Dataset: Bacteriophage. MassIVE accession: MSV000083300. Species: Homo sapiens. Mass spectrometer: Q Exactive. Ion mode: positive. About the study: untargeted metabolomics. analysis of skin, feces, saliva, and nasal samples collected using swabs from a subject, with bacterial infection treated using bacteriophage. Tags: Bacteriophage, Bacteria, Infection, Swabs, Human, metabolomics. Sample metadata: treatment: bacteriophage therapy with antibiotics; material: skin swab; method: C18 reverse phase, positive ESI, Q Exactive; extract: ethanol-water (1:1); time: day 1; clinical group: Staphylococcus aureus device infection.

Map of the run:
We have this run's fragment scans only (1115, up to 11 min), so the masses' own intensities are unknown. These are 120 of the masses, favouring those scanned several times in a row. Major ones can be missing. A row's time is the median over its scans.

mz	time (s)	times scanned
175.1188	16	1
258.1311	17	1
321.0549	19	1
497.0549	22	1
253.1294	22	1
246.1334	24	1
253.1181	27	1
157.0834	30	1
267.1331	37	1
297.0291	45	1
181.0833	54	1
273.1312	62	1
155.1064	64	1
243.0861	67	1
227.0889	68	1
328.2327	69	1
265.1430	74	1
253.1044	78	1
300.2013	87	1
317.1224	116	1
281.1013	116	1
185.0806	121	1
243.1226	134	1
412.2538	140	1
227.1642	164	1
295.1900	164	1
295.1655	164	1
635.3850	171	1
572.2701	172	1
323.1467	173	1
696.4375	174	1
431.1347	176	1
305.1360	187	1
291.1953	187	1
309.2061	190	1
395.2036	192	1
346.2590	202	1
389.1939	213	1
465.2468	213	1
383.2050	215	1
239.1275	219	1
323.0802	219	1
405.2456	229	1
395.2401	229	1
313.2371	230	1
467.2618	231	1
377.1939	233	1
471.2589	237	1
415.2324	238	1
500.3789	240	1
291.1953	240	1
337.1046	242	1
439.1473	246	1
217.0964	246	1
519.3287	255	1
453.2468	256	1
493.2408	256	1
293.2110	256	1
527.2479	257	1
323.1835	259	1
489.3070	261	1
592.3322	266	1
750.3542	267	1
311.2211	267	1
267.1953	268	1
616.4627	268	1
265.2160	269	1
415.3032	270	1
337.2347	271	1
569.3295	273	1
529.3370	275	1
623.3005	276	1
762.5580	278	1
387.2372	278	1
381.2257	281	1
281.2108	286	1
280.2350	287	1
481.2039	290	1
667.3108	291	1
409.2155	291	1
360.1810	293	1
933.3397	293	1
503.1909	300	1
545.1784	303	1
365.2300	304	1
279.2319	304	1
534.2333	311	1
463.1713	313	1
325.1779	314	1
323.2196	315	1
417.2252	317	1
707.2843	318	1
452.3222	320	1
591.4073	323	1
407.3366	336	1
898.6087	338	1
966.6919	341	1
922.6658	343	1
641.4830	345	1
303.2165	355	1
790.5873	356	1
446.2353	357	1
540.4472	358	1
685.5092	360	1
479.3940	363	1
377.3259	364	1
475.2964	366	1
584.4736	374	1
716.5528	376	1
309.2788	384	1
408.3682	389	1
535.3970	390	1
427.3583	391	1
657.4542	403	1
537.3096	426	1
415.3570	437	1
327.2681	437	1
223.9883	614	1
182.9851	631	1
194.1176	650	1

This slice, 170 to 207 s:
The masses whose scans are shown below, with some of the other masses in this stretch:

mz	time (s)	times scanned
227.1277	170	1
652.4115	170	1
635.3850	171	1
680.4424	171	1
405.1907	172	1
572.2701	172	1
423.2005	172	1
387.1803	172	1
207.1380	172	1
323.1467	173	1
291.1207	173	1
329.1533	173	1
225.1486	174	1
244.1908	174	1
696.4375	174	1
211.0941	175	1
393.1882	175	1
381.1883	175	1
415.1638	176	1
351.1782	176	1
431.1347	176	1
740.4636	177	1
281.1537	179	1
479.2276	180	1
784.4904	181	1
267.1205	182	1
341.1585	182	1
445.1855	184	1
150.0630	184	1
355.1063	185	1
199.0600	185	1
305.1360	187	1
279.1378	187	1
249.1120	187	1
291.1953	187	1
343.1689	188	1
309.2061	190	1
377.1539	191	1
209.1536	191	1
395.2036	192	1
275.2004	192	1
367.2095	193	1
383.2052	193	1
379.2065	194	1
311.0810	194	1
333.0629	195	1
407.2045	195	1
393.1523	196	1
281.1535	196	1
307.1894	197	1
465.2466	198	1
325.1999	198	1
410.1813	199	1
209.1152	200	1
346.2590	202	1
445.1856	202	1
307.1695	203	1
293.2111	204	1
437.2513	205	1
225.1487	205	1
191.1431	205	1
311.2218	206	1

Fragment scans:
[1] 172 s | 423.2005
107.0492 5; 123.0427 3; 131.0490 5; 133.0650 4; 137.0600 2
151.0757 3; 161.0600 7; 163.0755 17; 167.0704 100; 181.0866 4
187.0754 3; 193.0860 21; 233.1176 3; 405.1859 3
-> [M+H]+ of C22H30O8; best candidate, uncertain: 5,5'-Dimethoxysecoisolariciresinol, COc1cc(CC(CO)C(CO)Cc2cc(OC)c(O)c(OC)c2)cc(OC)c1O. Confidence 0.56. Likely class: Dibenzylbutane lignans.
Annotated peaks:
- m/z 193.0860 C11H13O3+
- m/z 167.0704 C9H11O3+
- m/z 163.0755 C10H11O2+
- m/z 161.0600 C10H9O2+
- m/z 131.0490 C9H7O+
- m/z 107.0492 C7H7O+
Ranked candidates for C22H30O8 [M+H]+:
- 5,5'-Dimethoxysecoisolariciresinol, COc1cc(CC(CO)C(CO)Cc2cc(OC)c(O)c(OC)c2)cc(OC)c1O: 0.56
- COc1cc(CC(O)C(O)CC(O)CCc2cc(OC)c(O)c(OC)c2)ccc1O: 0.04
- other: 0.40

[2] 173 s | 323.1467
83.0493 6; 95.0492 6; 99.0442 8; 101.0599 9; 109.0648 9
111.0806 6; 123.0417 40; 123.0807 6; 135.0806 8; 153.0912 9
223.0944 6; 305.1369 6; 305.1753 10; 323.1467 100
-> Ion C15H24NaO6+, likely [M+Na]+ of C15H24O6; structure open. Confidence 0.88.
Annotated peaks:
- m/z 323.1467 C15H24NaO6+ (precursor)
- m/z 305.1369 C15H22NaO5+
- m/z 223.0944 C10H16NaO4+
- m/z 153.0912 C9H13O2+
- m/z 135.0806 C9H11O+
- m/z 123.0807 C8H11O+
- m/z 123.0417 C5H8NaO2+
- m/z 111.0806 C7H11O+
- m/z 109.0648 C7H9O+
- m/z 101.0599 C5H9O2+
- m/z 99.0442 C5H7O2+
- m/z 95.0492 C6H7O+
- m/z 83.0493 C5H7O+

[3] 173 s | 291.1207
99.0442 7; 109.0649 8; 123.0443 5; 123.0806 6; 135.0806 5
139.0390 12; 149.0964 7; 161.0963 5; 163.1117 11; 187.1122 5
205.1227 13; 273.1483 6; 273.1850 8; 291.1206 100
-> Ion C14H20NaO5+, likely [M+Na]+ of C14H20O5; structure open. Confidence 0.86.
Annotated peaks:
- m/z 291.1206 C14H20NaO5+ (precursor)
- m/z 205.1227 C13H17O2+
- m/z 187.1122 C13H15O+
- m/z 163.1117 C11H15O+
- m/z 161.0963 C11H13O+
- m/z 149.0964 C10H13O+
- m/z 139.0390 C7H7O3+
- m/z 135.0806 C9H11O+
- m/z 123.0806 C8H11O+
- m/z 123.0443 C7H7O2+
- m/z 109.0649 C7H9O+
- m/z 99.0442 C5H7O2+

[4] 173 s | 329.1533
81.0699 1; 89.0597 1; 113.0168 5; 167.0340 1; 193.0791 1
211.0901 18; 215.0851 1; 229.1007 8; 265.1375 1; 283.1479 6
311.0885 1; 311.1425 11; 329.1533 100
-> Ion C15H25N2O4S+, likely [M+H]+ of C15H24N2O4S; structure open. Confidence 0.76.
Annotated peaks:
- m/z 329.1533 C15H25N2O4S+ (precursor)
- m/z 311.1425 C15H23N2O3S+
- m/z 283.1479 C14H23N2O2S+
- m/z 265.1375 C14H21N2OS+
- m/z 229.1007 C10H17N2O2S+
- m/z 215.0851 C9H15N2O2S+
- m/z 211.0901 C10H15N2OS+
- m/z 167.0340 C8H7O4+
- m/z 113.0168 C4H5N2S+

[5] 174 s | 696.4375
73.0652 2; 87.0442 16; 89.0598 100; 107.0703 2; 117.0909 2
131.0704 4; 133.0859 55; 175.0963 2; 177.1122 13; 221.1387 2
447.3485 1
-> Likely HO-PEG15-OH, OCCOCCOCCOCCOCCOCCOCCOCCOCCOCCOCCOCCOCCOCCOCCO (C30H62O16, [M+NH4]+). Confidence 0.89. Likely class: Organooxygen compounds.
Annotated peaks:
- m/z 177.1122 C8H17O4+ from *CCOCCOCCOCCO
- m/z 133.0859 C6H13O3+ from *CCOCCOCCO
- m/z 131.0704 C6H11O3+
- m/z 89.0598 C4H9O2+ from *CCOCCO
- m/z 87.0442 C4H7O2+
Ranked candidates for C30H62O16 [M+NH4]+:
- HO-PEG15-OH, OCCOCCOCCOCCOCCOCCOCCOCCOCCOCCOCCOCCOCCOCCOCCO: 0.89
- other: 0.11

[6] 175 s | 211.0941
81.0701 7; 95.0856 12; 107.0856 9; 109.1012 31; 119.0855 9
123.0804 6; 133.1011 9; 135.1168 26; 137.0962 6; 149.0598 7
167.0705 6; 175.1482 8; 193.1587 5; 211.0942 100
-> Ion C9H16NaO4+, likely [M+Na]+ of C9H16O4; structure open. Confidence 0.84.
Annotated peaks:
- m/z 211.0942 C9H16NaO4+ (precursor)
- m/z 137.0962 C9H13O+
- m/z 123.0804 C8H11O+
- m/z 119.0855 C9H11+
- m/z 109.1012 C8H13+
- m/z 107.0856 C8H11+
- m/z 95.0856 C7H11+
- m/z 81.0701 C6H9+
Ranked candidates for C9H16O4 [M+Na]+:
- Azelaic acid, O=C(O)CCCCCCCC(=O)O: 0.11
- 4,6-dihydroxy-3,5,7-trimethyloxepan-2-one, CC1OC(=O)C(C)C(O)C(C)C1O: 0.04
- other: 0.85

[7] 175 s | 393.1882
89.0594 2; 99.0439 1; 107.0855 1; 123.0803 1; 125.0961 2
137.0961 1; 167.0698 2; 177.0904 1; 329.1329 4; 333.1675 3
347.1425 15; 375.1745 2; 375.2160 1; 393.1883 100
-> Neutral losses: C2H4O2 to 333.1675. Low-mass fragments fit 137.0961 C9H13O+, 125.0961 C8H13O+, 123.0803 C8H11O+, 107.0855 C8H11+, 99.0439 C5H7O2+, 89.0594 C4H9O2+. No formula scored well. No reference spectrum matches.

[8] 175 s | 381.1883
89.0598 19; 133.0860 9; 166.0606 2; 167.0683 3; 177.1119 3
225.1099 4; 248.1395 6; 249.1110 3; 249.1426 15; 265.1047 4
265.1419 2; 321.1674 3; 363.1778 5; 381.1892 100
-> Ion C18H30NaO7+, likely [M+Na]+ of C18H30O7; structure open. Confidence 0.71.
Annotated peaks:
- m/z 381.1892 C18H30NaO7+ (precursor)
- m/z 363.1778 C18H28NaO6+
- m/z 321.1674 C16H26NaO5+
- m/z 265.1419 C13H22NaO4+
- m/z 265.1047 C12H18NaO5+
- m/z 225.1099 C10H18NaO4+
- m/z 177.1119 C8H17O4+
- m/z 167.0683 C7H12NaO3+
- m/z 133.0860 C6H13O3+
- m/z 89.0598 C4H9O2+

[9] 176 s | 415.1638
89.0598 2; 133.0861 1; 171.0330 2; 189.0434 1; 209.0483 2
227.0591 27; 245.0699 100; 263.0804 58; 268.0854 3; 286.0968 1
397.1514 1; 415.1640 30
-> Candidate ion formulas, none certain: C21H29NaO5P+ 0.13. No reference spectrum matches.

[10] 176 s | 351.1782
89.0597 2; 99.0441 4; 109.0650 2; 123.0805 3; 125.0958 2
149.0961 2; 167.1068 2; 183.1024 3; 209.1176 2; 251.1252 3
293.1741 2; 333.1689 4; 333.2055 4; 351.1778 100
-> Ion C17H28NaO6+, likely [M+Na]+ of C17H28O6; structure open. Confidence 0.89.
Annotated peaks:
- m/z 351.1778 C17H28NaO6+ (precursor)
- m/z 293.1741 C17H25O4+
- m/z 251.1252 C12H20NaO4+
- m/z 209.1176 C12H17O3+
- m/z 183.1024 C10H15O3+
- m/z 167.1068 C10H15O2+
- m/z 149.0961 C10H13O+
- m/z 125.0958 C8H13O+
- m/z 123.0805 C8H11O+
- m/z 109.0650 C7H9O+
- m/z 99.0441 C5H7O2+
- m/z 89.0597 C4H9O2+

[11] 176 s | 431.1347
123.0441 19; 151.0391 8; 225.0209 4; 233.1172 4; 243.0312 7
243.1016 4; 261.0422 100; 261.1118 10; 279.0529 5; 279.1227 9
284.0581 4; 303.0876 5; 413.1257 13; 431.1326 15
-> Candidate ion formulas, none certain: C23H19N4O5+ 0.82. Assuming C23H19N4O5+: fragment formulas: 413.1257 C23H17N4O4+, 303.0876 C17H11N4O2+, 151.0391 C8H7O3+, 123.0441 C7H7O2+. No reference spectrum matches.

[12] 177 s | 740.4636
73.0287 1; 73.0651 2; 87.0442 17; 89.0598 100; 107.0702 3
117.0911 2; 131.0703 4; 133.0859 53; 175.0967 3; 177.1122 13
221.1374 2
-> Likely HO-PEG16-OH, OCCOCCOCCOCCOCCOCCOCCOCCOCCOCCOCCOCCOCCOCCOCCOCCO (C32H66O17, [M+NH4]+). Confidence 0.84. Likely class: Organooxygen compounds.
Annotated peaks:
- m/z 177.1122 C8H17O4+ from *CCOCCOCCOCCO
- m/z 133.0859 C6H13O3+ from *CCOCCOCCO
- m/z 131.0703 C6H11O3+
- m/z 89.0598 C4H9O2+ from *CCOCCO
- m/z 87.0442 C4H7O2+
Ranked candidates for C32H66O17 [M+NH4]+:
- HO-PEG16-OH, OCCOCCOCCOCCOCCOCCOCCOCCOCCOCCOCCOCCOCCOCCOCCOCCO: 0.84
- other: 0.16

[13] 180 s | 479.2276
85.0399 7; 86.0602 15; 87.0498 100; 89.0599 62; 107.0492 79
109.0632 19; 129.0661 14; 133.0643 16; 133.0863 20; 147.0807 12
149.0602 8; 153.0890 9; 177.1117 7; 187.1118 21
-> Composition C25H35O9+; not identified further. A better scan would help confirm this. Confidence 0.97.
Annotated peaks:
- m/z 187.1118 C13H15O+
- m/z 177.1117 C8H17O4+
- m/z 149.0602 C9H9O2+
- m/z 147.0807 C10H11O+
- m/z 133.0863 C6H13O3+
- m/z 133.0643 C9H9O+
- m/z 107.0492 C7H7O+
- m/z 89.0599 C4H9O2+

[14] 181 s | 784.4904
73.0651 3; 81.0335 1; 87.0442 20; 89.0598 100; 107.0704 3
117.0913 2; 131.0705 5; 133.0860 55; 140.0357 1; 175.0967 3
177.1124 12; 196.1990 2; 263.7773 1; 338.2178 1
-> Likely HO-PEG17-OH, OCCOCCOCCOCCOCCOCCOCCOCCOCCOCCOCCOCCOCCOCCOCCOCCOCCO (C34H70O18, [M+NH4]+). Confidence 0.87. Likely class: Organooxygen compounds.
Annotated peaks:
- m/z 177.1124 C8H17O4+ from *CCOCCOCCOCCO
- m/z 133.0860 C6H13O3+ from *CCOCCOCCO
- m/z 131.0705 C6H11O3+
- m/z 89.0598 C4H9O2+ from *CCOCCO
- m/z 87.0442 C4H7O2+
Ranked candidates for C34H70O18 [M+NH4]+:
- HO-PEG17-OH, OCCOCCOCCOCCOCCOCCOCCOCCOCCOCCOCCOCCOCCOCCOCCOCCOCCO: 0.87
- other: 0.13

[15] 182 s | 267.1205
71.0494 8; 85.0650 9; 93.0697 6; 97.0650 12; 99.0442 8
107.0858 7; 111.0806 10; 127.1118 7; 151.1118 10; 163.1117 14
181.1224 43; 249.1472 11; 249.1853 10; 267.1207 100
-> Ion C12H20NaO5+, likely [M+Na]+ of C12H20O5; structure open. A better scan would help confirm this. Confidence 0.80.
Annotated peaks:
- m/z 267.1207 C12H20NaO5+ (precursor)
- m/z 181.1224 C11H17O2+
- m/z 163.1117 C11H15O+
- m/z 151.1118 C10H15O+
- m/z 127.1118 C8H15O+
- m/z 111.0806 C7H11O+
- m/z 107.0858 C8H11+
- m/z 99.0442 C5H7O2+
- m/z 97.0650 C6H9O+
- m/z 93.0697 C7H9+
- m/z 85.0650 C5H9O+
- m/z 71.0494 C4H7O+

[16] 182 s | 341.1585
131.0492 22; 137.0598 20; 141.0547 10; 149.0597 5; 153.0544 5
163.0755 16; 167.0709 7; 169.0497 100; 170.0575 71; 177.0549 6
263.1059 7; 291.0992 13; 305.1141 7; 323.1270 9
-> Low-mass fragments fit 169.0497 C8H9O4+, 141.0547 C7H9O3+, 137.0598 C8H9O2+. Candidate ion formulas, none certain: C17H25O7+ 0.18. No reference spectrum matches.

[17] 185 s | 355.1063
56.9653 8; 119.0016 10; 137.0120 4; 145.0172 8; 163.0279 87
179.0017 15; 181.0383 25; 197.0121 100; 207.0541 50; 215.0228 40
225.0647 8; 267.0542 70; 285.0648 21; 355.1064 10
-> Likely metal adduct ion. Confidence 0.88.

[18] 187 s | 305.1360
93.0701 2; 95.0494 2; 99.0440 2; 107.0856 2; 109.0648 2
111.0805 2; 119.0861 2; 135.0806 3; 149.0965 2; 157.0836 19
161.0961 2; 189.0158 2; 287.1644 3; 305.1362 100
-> Ion C15H22NaO5+, likely [M+Na]+ of C15H22O5; structure open. Confidence 0.76.
Annotated peaks:
- m/z 305.1362 C15H22NaO5+ (precursor)
- m/z 189.0158 C8H6NaO4+
- m/z 161.0961 C11H13O+
- m/z 157.0836 C6H14NaO3+
- m/z 149.0965 C10H13O+
- m/z 135.0806 C9H11O+
- m/z 119.0861 C9H11+
- m/z 111.0805 C7H11O+
- m/z 109.0648 C7H9O+
- m/z 107.0856 C8H11+
- m/z 99.0440 C5H7O2+
- m/z 95.0494 C6H7O+
- m/z 93.0701 C7H9+

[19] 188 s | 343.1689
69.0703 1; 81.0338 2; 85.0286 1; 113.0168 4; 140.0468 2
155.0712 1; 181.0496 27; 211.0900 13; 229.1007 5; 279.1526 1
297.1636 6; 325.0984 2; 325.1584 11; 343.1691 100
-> Tentative composition C16H27N2O4S+. Confidence 0.61.
Annotated peaks:
- m/z 343.1691 C16H27N2O4S+ (precursor)
- m/z 325.1584 C16H25N2O3S+
- m/z 297.1636 C15H25N2O2S+
- m/z 279.1526 C15H23N2OS+
- m/z 229.1007 C10H17N2O2S+
- m/z 211.0900 C10H15N2OS+
- m/z 181.0496 C9H9O4+
- m/z 155.0712 C8H11O3+
- m/z 113.0168 C4H5N2S+
- m/z 85.0286 C4H5O2+
- m/z 81.0338 C5H5O+
- m/z 69.0703 C5H9+

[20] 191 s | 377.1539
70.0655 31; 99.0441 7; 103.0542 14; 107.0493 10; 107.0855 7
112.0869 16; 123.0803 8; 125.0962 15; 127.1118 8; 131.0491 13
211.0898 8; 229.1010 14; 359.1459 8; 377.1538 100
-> Low-mass fragments fit 127.1118 C8H15O+, 125.0962 C8H13O+, 123.0803 C8H11O+, 112.0869 C5H10N3+, 107.0855 C8H11+, 107.0493 C7H7O+, 103.0542 C8H7+, 99.0441 C5H7O2+, 70.0655 C4H8N+. No formula scored well. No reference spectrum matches.

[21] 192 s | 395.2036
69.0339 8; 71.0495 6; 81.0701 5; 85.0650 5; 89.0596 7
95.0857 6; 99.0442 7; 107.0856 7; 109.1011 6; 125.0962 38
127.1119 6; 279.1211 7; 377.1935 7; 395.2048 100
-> Tentative composition C19H32NaO7+. This ion alone may not settle the call. Confidence 0.54.
Annotated peaks:
- m/z 395.2048 C19H32NaO7+ (precursor)
- m/z 377.1935 C19H30NaO6+
- m/z 279.1211 C13H20NaO5+
- m/z 127.1119 C8H15O+
- m/z 125.0962 C8H13O+
- m/z 109.1011 C8H13+
- m/z 107.0856 C8H11+
- m/z 99.0442 C5H7O2+
- m/z 95.0857 C7H11+
- m/z 89.0596 C4H9O2+
- m/z 85.0650 C5H9O+
- m/z 81.0701 C6H9+
- m/z 71.0495 C4H7O+
- m/z 69.0339 C4H5O+

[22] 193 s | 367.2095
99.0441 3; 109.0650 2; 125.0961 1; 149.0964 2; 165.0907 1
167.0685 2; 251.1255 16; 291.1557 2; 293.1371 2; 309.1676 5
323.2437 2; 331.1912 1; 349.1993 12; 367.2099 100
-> Reads as magnesium adduct ion (MgC16H36O5Cl+). Confidence 0.67.

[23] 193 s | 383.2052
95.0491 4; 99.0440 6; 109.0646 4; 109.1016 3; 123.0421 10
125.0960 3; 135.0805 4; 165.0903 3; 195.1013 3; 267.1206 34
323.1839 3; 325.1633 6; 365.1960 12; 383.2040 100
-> Ion C18H32NaO7+, likely [M+Na]+ of C18H32O7; structure open. Confidence 0.78.
Annotated peaks:
- m/z 383.2040 C18H32NaO7+ (precursor)
- m/z 325.1633 C15H26NaO6+
- m/z 323.1839 C16H28NaO5+
- m/z 267.1206 C12H20NaO5+
- m/z 195.1013 C11H15O3+
- m/z 165.0903 C10H13O2+
- m/z 135.0805 C9H11O+
- m/z 125.0960 C8H13O+
- m/z 123.0421 C5H8NaO2+
- m/z 109.1016 C8H13+
- m/z 109.0646 C7H9O+
- m/z 99.0440 C5H7O2+
- m/z 95.0491 C6H7O+

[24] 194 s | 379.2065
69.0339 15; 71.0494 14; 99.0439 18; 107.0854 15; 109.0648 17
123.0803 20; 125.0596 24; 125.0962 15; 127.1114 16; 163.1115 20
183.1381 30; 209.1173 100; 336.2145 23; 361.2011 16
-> Low-mass fragments fit 163.1115 C11H15O+, 127.1114 C8H15O+, 125.0962 C8H13O+, 125.0596 C7H9O2+, 123.0803 C8H11O+, 109.0648 C7H9O+, 107.0854 C8H11+, 99.0439 C5H7O2+, 71.0494 C4H7O+, 69.0339 C4H5O+. Candidate ion formulas, none certain: C18H36O4PS+ 0.46. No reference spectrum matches.

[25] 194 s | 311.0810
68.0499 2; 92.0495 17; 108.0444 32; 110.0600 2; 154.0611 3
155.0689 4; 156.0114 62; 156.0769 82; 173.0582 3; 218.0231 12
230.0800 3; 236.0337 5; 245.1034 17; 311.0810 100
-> C12H14N4O4S, seen as [M+H]+. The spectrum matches Sulfadimethoxine, COc1cc(NS(=O)(=O)c2ccc(N)cc2)nc(OC)n1 (MSI level 2). Could also be Sulfadoxine (COc1ncnc(NS(=O)(=O)c2ccc(N)cc2)c1OC). Compound class: Benzene and substituted derivatives.
Annotated peaks:
- m/z 311.0810 C12H15N4O4S+ (precursor)
- m/z 245.1034 C12H13N4O2+
- m/z 218.0231 C6H8N3O4S+
- m/z 156.0769 C6H10N3O2+
- m/z 156.0114 C6H6NO2S+
- m/z 154.0611 C6H8N3O2+
- m/z 110.0600 C6H8NO+
- m/z 108.0444 C6H6NO+
- m/z 92.0495 C6H6N+

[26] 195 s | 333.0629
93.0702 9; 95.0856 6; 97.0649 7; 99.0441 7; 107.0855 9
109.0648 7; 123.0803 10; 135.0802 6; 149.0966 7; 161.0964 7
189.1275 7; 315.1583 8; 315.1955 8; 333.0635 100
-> Elutes with scan 25, and the two masses fit one molecule, C12H14N4O4S, as [M+H]+ there and [M+Na]+ here. Likely Sulfadimethoxine, COc1cc(NS(=O)(=O)c2ccc(N)cc2)nc(OC)n1 (C12H14N4O4S, [M+Na]+). Confidence 0.73. Likely class: Benzene and substituted derivatives. This ion alone may not settle the call.
Annotated peaks:
- m/z 333.0635 C12H14N4NaO4S+ (precursor)
- m/z 149.0966 C10H13O+
- m/z 135.0802 C9H11O+
- m/z 123.0803 C8H11O+
- m/z 109.0648 C7H9O+
- m/z 107.0855 C8H11+
- m/z 99.0441 C5H7O2+
- m/z 97.0649 C6H9O+
- m/z 95.0856 C7H11+
- m/z 93.0702 C7H9+

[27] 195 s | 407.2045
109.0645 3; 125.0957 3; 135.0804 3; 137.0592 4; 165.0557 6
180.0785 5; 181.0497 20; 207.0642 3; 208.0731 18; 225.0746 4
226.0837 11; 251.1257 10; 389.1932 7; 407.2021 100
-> Ion C20H32NaO7+, likely [M+Na]+ of C20H32O7; structure open. Confidence 0.79.
Annotated peaks:
- m/z 407.2021 C20H32NaO7+ (precursor)
- m/z 389.1932 C20H30NaO6+
- m/z 251.1257 C12H20NaO4+
- m/z 226.0837 C11H14O5+•
- m/z 208.0731 C11H12O4+•
- m/z 181.0497 C9H9O4+
- m/z 180.0785 C10H12O3+•
- m/z 137.0592 C8H9O2+
- m/z 135.0804 C9H11O+
- m/z 125.0957 C8H13O+
- m/z 109.0645 C7H9O+

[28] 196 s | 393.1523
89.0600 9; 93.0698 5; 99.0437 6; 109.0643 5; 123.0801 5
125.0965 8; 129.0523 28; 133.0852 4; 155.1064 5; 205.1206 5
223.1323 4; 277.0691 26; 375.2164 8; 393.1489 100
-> Low-mass fragments fit 155.1064 C9H15O2+, 125.0965 C8H13O+, 123.0801 C8H11O+, 99.0437 C5H7O2+, 93.0698 C7H9+, 89.0600 C4H9O2+. Candidate ion formulas, none certain: C18H26NaO8+ 0.17. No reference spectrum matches.

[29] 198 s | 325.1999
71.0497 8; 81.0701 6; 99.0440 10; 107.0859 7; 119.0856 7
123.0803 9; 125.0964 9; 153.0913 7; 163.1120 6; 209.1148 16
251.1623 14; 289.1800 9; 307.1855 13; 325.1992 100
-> Composition C18H29O5+; not identified further. Confidence 0.93.
Annotated peaks:
- m/z 325.1992 C18H29O5+ (precursor)
- m/z 289.1800 C18H25O3+
- m/z 163.1120 C11H15O+
- m/z 153.0913 C9H13O2+
- m/z 125.0964 C8H13O+
- m/z 123.0803 C8H11O+
- m/z 119.0856 C9H11+
- m/z 107.0859 C8H11+
- m/z 99.0440 C5H7O2+
- m/z 81.0701 C6H9+
- m/z 71.0497 C4H7O+

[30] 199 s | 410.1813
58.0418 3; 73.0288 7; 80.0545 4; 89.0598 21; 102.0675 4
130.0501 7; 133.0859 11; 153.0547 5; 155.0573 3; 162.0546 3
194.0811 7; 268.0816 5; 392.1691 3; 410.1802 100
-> Candidate ion formulas, none certain: C20H28NO8+ 0.87. If right, neutral C20H27NO8, [M+H]+. Assuming C20H28NO8+: fragments: 392.1691 C20H26NO7+, 268.0816 C12H14NO6+, 194.0811 C10H12NO3+, 162.0546 C9H8NO2+, 153.0547 C8H9O3+, 133.0859 C6H13O3+, 130.0501 C5H8NO3+, 89.0598 C4H9O2+, 73.0288 C3H5O2+. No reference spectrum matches.

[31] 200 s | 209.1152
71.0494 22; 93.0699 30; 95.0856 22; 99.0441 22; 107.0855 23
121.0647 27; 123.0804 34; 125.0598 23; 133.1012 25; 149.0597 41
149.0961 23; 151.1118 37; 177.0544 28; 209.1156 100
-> Tentative composition C10H18NaO3+. The call may need more than this one scan. Confidence 0.72.
Annotated peaks:
- m/z 209.1156 C10H18NaO3+ (precursor)
- m/z 151.1118 C10H15O+
- m/z 149.0961 C10H13O+
- m/z 133.1012 C10H13+
- m/z 125.0598 C7H9O2+
- m/z 123.0804 C8H11O+
- m/z 121.0647 C8H9O+
- m/z 107.0855 C8H11+
- m/z 99.0441 C5H7O2+
- m/z 95.0856 C7H11+
- m/z 93.0699 C7H9+
- m/z 71.0494 C4H7O+

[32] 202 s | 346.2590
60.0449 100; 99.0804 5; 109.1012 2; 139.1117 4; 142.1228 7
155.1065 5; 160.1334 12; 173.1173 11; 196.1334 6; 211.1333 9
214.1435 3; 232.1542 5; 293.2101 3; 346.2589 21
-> Tentative composition C18H36NO5+. A better scan would help confirm this. Confidence 0.83.
Annotated peaks:
- m/z 346.2589 C18H36NO5+ (precursor)
- m/z 232.1542 C11H22NO4+
- m/z 173.1173 C9H17O3+
- m/z 160.1334 C8H18NO2+
- m/z 155.1065 C9H15O2+
- m/z 139.1117 C9H15O+
- m/z 99.0804 C6H11O+

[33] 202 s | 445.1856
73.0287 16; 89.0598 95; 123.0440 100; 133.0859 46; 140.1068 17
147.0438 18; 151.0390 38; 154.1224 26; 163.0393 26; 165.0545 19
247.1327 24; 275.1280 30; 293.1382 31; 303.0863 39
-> Tentative composition C24H29O8+. Confidence 0.51.
Annotated peaks:
- m/z 303.0863 C16H15O6+
- m/z 293.1382 C16H21O5+
- m/z 275.1280 C16H19O4+
- m/z 247.1327 C15H19O3+
- m/z 165.0545 C9H9O3+
- m/z 163.0393 C9H7O3+
- m/z 151.0390 C8H7O3+
- m/z 147.0438 C9H7O2+
- m/z 133.0859 C6H13O3+
- m/z 123.0440 C7H7O2+
- m/z 89.0598 C4H9O2+
- m/z 73.0287 C3H5O2+

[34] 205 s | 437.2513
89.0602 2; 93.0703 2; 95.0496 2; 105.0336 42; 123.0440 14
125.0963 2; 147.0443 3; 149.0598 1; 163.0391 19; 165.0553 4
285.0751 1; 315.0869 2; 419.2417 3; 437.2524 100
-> Low-mass fragments fit 123.0440 C7H7O2+. Candidate ion formulas, none certain: C22H38NaO7+ 0.23. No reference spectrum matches.

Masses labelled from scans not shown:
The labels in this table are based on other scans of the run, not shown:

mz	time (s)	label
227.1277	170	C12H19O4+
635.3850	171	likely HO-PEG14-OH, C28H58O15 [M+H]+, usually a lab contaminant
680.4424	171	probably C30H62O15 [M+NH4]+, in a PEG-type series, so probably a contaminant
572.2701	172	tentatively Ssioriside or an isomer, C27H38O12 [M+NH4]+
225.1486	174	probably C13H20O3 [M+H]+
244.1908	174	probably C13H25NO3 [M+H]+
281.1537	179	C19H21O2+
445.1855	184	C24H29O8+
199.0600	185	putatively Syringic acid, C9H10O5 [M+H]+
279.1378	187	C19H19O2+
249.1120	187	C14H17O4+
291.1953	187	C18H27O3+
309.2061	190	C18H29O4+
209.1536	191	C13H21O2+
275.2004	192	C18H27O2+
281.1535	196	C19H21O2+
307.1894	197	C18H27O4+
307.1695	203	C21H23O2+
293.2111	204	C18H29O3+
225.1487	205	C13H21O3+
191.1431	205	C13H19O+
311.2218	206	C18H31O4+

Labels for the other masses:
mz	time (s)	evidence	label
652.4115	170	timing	probably [M+NH4]+ of the molecule that gives 635.3850 (likely HO-PEG14-OH), usually a lab contaminant
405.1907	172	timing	probably [M+H-H2O]+ of the molecule that gives 423.2005 (tentatively 5,5'-Dimethoxysecoisolariciresinol)
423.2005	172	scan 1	tentatively 5,5'-Dimethoxysecoisolariciresinol, C22H30O8 [M+H]+
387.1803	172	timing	probably [M+H-2H2O]+ of the molecule that gives 423.2005 (tentatively 5,5'-Dimethoxysecoisolariciresinol)
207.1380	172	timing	probably [M+H-H2O]+ of the molecule that gives 225.1486 (C13H20O3)
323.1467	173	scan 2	probably C15H24O6 [M+Na]+
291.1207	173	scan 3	probably C14H20O5 [M+Na]+
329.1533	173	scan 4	probably C15H24N2O4S [M+H]+
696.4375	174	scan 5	likely HO-PEG15-OH, C30H62O16 [M+NH4]+, usually a lab contaminant
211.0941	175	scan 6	probably C9H16O4 [M+Na]+
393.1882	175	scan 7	not assigned
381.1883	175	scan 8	probably C18H30O7 [M+Na]+
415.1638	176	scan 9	not assigned
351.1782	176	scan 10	probably C17H28O6 [M+Na]+
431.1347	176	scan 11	not assigned
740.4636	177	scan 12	likely HO-PEG16-OH, C32H66O17 [M+NH4]+, usually a lab contaminant
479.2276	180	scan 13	probably C25H35O9+
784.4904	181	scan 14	likely HO-PEG17-OH, C34H70O18 [M+NH4]+, usually a lab contaminant
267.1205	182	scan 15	probably C12H20O5 [M+Na]+
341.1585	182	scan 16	not assigned
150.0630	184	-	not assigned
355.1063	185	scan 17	probably a metal adduct ion
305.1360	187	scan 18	probably C15H22O5 [M+Na]+
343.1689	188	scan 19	tentatively C16H27N2O4S+
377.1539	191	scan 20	not assigned
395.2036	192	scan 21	tentatively C19H32NaO7+
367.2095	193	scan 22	probably a magnesium adduct ion
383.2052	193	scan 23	probably C18H32O7 [M+Na]+
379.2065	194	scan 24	not assigned
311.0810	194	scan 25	putatively Sulfadimethoxine or an isomer, C12H14N4O4S [M+H]+, often an added standard
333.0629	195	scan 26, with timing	probably [M+Na]+ of the molecule that gives 311.0810 (putatively Sulfadimethoxine or an isomer), often an added standard
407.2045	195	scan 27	probably C20H32O7 [M+Na]+
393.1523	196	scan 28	not assigned
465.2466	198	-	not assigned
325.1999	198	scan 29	C18H29O5+
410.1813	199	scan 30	not assigned
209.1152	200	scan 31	tentatively C10H18NaO3+
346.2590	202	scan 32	tentatively C18H36NO5+
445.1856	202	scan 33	tentatively C24H29O8+
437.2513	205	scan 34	not assigned

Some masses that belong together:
- At 171 s, 2 masses probably come from one molecule, likely HO-PEG14-OH (C28H58O15), usually a lab contaminant: 635.3850 [M+H]+ and 652.4115 [M+NH4]+.
- At 172 s, 3 masses probably come from one molecule, tentatively 5,5'-Dimethoxysecoisolariciresinol (C22H30O8): 423.2005 [M+H]+, 405.1907 [M+H-H2O]+ and 387.1803 [M+H-2H2O]+.
- At 174 s, 2 masses probably come from one molecule, C13H20O3: 225.1486 [M+H]+ and 207.1380 [M+H-H2O]+.
- At 194 s, 2 masses probably come from one molecule, putatively Sulfadimethoxine or an isomer (C12H14N4O4S), often an added standard: 311.0810 [M+H]+ and 333.0629 [M+Na]+.